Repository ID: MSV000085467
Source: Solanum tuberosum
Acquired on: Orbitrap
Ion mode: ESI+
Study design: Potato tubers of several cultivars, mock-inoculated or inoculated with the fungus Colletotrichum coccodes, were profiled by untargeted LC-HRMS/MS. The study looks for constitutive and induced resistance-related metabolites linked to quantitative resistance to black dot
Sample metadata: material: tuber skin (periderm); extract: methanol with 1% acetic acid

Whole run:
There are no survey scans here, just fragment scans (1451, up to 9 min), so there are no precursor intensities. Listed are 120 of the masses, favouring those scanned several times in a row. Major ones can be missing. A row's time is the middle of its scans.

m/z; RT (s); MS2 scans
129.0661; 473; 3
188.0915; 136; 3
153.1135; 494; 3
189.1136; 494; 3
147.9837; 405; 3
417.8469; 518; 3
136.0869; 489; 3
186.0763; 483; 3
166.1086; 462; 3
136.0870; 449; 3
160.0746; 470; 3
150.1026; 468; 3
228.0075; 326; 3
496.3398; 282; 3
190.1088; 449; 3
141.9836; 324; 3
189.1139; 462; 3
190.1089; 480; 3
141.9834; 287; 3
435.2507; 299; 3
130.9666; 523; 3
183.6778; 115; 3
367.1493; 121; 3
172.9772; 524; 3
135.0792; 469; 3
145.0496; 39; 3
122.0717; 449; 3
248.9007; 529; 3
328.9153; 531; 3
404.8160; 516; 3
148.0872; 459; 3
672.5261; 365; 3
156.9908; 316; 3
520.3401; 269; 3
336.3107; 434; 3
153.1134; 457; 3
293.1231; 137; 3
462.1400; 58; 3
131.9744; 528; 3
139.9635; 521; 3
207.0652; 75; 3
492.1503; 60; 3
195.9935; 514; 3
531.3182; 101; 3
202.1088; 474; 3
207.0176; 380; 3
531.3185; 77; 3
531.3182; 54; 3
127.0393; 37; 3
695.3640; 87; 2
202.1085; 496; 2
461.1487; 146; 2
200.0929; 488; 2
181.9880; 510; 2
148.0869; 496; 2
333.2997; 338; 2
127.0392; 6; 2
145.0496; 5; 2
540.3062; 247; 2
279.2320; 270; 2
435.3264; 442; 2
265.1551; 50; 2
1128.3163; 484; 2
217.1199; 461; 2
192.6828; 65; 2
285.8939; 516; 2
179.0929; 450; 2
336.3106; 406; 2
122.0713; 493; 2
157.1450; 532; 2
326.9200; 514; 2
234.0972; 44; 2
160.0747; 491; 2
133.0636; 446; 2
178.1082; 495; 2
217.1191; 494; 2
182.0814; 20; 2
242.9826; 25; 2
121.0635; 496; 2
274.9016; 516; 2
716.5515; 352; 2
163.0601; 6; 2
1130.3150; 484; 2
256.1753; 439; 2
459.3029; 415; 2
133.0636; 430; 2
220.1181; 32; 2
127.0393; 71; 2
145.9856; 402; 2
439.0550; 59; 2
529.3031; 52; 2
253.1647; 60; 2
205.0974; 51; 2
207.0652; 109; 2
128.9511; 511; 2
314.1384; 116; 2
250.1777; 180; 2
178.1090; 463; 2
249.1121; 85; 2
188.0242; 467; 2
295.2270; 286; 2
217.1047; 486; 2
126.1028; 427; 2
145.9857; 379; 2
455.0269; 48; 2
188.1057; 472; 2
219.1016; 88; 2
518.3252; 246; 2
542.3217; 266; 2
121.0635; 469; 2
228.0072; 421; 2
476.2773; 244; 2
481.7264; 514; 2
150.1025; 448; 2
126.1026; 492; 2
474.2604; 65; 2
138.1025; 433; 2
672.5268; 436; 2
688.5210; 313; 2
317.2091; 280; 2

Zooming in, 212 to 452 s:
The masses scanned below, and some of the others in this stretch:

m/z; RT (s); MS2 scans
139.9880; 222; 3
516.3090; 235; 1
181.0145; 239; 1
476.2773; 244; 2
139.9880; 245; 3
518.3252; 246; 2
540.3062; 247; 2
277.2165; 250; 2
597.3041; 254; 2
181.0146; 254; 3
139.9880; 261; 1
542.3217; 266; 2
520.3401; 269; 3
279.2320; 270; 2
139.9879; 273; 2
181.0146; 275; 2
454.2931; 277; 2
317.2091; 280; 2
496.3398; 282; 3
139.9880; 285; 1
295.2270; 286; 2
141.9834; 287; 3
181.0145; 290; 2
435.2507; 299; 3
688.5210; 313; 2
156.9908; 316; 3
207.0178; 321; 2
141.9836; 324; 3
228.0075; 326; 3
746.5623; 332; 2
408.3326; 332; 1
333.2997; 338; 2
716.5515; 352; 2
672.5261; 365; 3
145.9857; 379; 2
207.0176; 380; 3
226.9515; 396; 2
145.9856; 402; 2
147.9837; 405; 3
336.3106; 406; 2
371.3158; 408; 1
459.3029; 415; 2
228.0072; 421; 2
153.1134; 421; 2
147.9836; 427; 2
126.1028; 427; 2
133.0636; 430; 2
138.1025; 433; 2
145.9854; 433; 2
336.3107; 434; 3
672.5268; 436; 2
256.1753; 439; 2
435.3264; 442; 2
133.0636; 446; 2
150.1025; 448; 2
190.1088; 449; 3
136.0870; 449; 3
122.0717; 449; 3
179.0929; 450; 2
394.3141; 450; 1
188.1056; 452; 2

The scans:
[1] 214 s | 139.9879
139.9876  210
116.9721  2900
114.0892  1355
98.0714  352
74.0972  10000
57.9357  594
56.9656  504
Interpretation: Likely inorganic or metal-containing ion. A better scan would help confirm this. (p = 0.78)

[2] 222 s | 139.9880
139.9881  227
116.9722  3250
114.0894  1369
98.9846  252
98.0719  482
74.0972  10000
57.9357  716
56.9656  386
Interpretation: Likely inorganic or metal-containing ion. A better scan would help confirm this. (p = 0.78)

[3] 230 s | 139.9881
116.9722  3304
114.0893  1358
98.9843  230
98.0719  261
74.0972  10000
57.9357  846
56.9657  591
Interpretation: Likely inorganic or metal-containing ion. A better scan would help confirm this. (p = 0.78)

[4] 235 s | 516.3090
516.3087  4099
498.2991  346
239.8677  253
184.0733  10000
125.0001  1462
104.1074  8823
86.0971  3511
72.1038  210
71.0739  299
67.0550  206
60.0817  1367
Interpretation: [M+H]+ of LPC 18:4, C26H46NO7P (rule-based lipid annotation).
Fragment ions:
60.0817 = C3H10N+
86.0971 = C5H12N+
104.1074 = C5H14NO+
125.0001 = C2H6O4P+
184.0733 = C5H15NO4P+
516.3087 = precursor

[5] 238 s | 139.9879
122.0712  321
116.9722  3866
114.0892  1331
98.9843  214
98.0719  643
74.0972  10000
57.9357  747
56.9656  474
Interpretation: Likely inorganic or metal-containing ion. A better scan would help confirm this. (p = 0.78)

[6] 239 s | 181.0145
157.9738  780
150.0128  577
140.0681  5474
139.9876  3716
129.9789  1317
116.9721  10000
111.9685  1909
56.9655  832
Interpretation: Likely inorganic or metal-containing ion. (p = 0.80)

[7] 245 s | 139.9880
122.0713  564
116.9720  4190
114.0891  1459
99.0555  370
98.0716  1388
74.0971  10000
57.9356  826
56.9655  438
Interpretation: Likely inorganic or metal-containing ion. A better scan would help confirm this. (p = 0.78)

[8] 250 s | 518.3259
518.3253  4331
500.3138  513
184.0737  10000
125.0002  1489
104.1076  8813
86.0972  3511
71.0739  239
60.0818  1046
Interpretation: Fragments are those of a lysophosphatidylcholine. Mass fits LPC 18:3, C26H48NO7P, as [M+H]+.
Fragment ions:
60.0818 = C3H10N+
86.0972 = C5H12N+
104.1076 = C5H14NO+
125.0002 = C2H6O4P+
184.0737 = C5H15NO4P+
500.3138 = C26H47NO6P+
518.3253 = precursor

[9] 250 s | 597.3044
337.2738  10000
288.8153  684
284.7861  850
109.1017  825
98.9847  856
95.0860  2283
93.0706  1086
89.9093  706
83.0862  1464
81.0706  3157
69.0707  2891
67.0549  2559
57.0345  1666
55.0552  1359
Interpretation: A weak lead: LPI 18:2, C27H49O12P, [M+H]+. (p = 0.65).
Fragment ions:
55.0552 = C4H7+
57.0345 = C3H5O+
67.0549 = C5H7+
69.0707 = C5H9+
81.0706 = C6H9+
83.0862 = C6H11+
93.0706 = C7H9+
95.0860 = C7H11+
98.9847 = H4O4P+
109.1017 = C8H13+
337.2738 = C21H37O3+

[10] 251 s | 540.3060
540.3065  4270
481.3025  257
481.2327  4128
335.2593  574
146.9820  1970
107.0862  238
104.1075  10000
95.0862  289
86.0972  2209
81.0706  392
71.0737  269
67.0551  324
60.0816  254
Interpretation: Comes out with scan 8, and the two masses fit one molecule, C26H48NO7P, as [M+H]+ there and [M+Na]+ here. So this ion is probably C26H48NNaO7P+.
Fragment ions:
86.0972 = C5H12N+
104.1075 = C5H14NO+
146.9820 = C2H5NaO4P+
335.2593 = C21H35O3+
481.2327 = C23H39NaO7P+
540.3065 = precursor

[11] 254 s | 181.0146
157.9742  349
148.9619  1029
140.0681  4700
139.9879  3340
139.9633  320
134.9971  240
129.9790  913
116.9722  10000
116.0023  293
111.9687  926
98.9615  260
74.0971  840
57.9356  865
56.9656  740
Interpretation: Likely inorganic or metal-containing ion. (p = 0.80)

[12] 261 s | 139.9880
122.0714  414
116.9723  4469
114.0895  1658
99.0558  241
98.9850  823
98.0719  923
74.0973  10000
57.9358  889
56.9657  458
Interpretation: Likely inorganic or metal-containing ion. A better scan would help confirm this. (p = 0.78)

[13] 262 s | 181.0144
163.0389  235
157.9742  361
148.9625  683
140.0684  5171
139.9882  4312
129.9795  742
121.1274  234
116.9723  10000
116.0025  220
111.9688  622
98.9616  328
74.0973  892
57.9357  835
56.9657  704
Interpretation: Likely inorganic or metal-containing ion. (p = 0.80)

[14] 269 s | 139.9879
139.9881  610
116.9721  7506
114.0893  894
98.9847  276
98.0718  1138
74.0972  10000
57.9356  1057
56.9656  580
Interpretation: Likely inorganic or metal-containing ion. A better scan would help confirm this. (p = 0.78)

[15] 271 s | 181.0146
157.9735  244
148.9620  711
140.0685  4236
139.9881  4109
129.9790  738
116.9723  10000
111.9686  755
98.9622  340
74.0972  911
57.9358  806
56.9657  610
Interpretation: Likely inorganic or metal-containing ion. (p = 0.80)

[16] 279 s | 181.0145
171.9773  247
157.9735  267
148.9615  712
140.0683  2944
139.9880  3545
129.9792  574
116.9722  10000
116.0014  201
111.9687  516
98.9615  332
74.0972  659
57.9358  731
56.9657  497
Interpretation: Likely inorganic or metal-containing ion. (p = 0.80)

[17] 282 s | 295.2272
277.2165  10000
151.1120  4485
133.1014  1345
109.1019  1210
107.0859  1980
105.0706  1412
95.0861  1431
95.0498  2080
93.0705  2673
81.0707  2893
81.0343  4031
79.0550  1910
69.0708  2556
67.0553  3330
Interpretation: A weak lead: FA 18:3;O, C18H30O3, [M+H]+. (p = 0.56).
Fragment ions:
67.0553 = C5H7+
69.0708 = C5H9+
79.0550 = C6H7+
81.0343 = C5H5O+
81.0707 = C6H9+
93.0705 = C7H9+
95.0498 = C6H7O+
95.0861 = C7H11+
105.0706 = C8H9+
107.0859 = C8H11+
109.1019 = C8H13+
133.1014 = C10H13+
151.1120 = C10H15O+
277.2165 = C18H29O2+

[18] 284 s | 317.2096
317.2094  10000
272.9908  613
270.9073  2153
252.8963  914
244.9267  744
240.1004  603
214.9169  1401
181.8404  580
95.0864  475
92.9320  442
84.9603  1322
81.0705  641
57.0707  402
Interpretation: Composition C18H30NaO3+; not identified further. This ion alone may not settle the call.

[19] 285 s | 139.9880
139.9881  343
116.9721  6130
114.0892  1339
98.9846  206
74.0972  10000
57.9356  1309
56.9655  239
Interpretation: Likely inorganic or metal-containing ion. A better scan would help confirm this. (p = 0.78)

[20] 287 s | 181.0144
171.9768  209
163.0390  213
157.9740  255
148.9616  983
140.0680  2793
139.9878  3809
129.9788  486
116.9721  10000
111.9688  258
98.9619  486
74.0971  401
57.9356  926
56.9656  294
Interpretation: Likely inorganic or metal-containing ion. (p = 0.80)

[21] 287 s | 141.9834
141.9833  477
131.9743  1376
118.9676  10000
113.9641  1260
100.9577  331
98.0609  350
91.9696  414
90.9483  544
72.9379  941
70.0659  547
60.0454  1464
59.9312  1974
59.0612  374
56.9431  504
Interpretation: Likely inorganic or metal-containing ion. (p = 0.80)

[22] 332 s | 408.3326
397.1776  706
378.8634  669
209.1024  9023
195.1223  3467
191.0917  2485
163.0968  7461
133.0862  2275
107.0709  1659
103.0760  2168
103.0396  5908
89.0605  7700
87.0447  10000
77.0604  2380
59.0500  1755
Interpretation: C21H46NO6+; most likely C21H42O6 as [M+NH4]+. No structure assigned. (p = 0.94).
Fragment ions:
59.0500 = C3H7O+
77.0604 = C3H9O2+
87.0447 = C4H7O2+
103.0396 = C4H7O3+
103.0760 = C5H11O2+
107.0709 = C4H11O3+
163.0968 = C7H15O4+
191.0917 = C8H15O5+
195.1223 = C8H19O5+
209.1024 = C8H17O6+

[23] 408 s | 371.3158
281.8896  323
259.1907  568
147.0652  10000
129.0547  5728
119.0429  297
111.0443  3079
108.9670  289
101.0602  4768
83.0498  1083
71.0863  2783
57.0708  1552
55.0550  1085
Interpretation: Neutral formula C22H42O4 ([M+H]+); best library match Di(2-ethylhexyl) adipate, SMILES CCCCC(CC)COC(=O)CCCCC(=O)OCC(CC)CCCC. Belongs to Lipids and lipid-like molecules > Fatty Acyls.
Fragment ions:
55.0550 = C4H7+
57.0708 = C4H9+
71.0863 = C5H11+
101.0602 = C5H9O2+
111.0443 = C6H7O2+
129.0547 = C6H9O3+
147.0652 = C6H11O4+
259.1907 = C14H27O4+

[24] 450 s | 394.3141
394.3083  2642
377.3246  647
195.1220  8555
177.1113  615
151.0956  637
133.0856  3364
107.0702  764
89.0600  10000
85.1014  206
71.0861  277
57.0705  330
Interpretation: C20H44NO6+; most likely C20H40O6 as [M+NH4]+. No structure assigned. (p = 0.93). Likely class: Carboxylic acids and derivatives.
Fragment ions:
89.0600 = C4H9O2+
107.0702 = C4H11O3+
133.0856 = C6H13O3+

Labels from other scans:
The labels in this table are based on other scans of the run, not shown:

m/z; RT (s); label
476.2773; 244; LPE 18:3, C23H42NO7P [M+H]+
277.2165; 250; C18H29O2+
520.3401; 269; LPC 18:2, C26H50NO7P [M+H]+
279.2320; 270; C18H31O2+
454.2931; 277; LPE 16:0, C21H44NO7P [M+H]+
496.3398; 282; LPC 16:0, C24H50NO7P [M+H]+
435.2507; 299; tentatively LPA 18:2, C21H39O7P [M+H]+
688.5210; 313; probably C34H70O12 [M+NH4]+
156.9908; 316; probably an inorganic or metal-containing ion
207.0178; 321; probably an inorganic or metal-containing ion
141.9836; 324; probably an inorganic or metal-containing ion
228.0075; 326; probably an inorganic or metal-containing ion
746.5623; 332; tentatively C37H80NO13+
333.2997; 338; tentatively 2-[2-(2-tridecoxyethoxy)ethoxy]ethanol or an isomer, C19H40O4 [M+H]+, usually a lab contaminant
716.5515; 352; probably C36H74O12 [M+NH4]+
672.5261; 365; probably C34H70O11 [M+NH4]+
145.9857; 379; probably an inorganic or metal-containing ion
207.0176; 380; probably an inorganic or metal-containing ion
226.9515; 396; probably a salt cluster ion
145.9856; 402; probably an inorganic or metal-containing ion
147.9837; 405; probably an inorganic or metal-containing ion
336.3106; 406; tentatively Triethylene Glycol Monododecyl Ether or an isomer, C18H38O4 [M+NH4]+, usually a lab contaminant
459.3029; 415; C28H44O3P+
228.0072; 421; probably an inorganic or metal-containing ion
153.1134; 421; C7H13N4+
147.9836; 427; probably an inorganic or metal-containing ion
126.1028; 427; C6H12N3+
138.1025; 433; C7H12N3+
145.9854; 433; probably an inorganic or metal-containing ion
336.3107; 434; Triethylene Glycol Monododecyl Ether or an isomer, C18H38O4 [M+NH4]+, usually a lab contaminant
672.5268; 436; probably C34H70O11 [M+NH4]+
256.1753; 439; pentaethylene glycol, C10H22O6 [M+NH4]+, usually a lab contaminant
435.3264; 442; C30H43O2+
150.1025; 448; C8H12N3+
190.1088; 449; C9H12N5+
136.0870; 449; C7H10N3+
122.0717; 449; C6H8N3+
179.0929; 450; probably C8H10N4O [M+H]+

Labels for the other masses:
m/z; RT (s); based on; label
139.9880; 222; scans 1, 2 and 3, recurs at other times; probably an inorganic or metal-containing ion (perhaps background, or a peak's tail)
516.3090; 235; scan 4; LPC 18:4, C26H46NO7P [M+H]+
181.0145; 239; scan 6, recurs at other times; probably an inorganic or metal-containing ion (perhaps background, or a peak's tail)
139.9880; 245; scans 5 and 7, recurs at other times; probably an inorganic or metal-containing ion (perhaps background, or a peak's tail)
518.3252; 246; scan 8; LPC 18:3, C26H48NO7P [M+H]+
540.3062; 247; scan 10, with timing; probably [M+Na]+ of the molecule that gives 518.3252 (LPC 18:3)
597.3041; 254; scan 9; tentatively LPI 18:2, C27H49O12P [M+H]+
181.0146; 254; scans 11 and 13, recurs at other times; probably an inorganic or metal-containing ion (perhaps background, or a peak's tail)
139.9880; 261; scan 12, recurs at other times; probably an inorganic or metal-containing ion (perhaps background, or a peak's tail)
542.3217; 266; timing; probably [M+Na]+ of the molecule that gives 520.3401 (LPC 18:2)
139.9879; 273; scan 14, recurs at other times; probably an inorganic or metal-containing ion (perhaps background, or a peak's tail)
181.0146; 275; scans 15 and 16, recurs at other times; probably an inorganic or metal-containing ion (perhaps background, or a peak's tail)
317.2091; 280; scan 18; probably C18H30NaO3+
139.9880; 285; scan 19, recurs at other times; probably an inorganic or metal-containing ion (perhaps background, or a peak's tail)
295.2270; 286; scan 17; tentatively FA 18:3;O, C18H30O3 [M+H]+
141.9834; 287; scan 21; probably an inorganic or metal-containing ion
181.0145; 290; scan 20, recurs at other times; probably an inorganic or metal-containing ion (perhaps background, or a peak's tail)
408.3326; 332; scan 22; probably C21H42O6 [M+NH4]+
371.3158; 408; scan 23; putatively Di(2-ethylhexyl) adipate, C22H42O4 [M+H]+, usually a lab contaminant
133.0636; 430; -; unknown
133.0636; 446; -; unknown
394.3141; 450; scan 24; probably C20H40O6 [M+NH4]+
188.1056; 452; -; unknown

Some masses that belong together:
- At 246 s, 2 masses probably come from one molecule, LPC 18:3 (C26H48NO7P): 518.3252 [M+H]+ and 540.3062 [M+Na]+.
- At 269 s, 2 masses probably come from one molecule, LPC 18:2 (C26H50NO7P): 520.3401 [M+H]+ and 542.3217 [M+Na]+.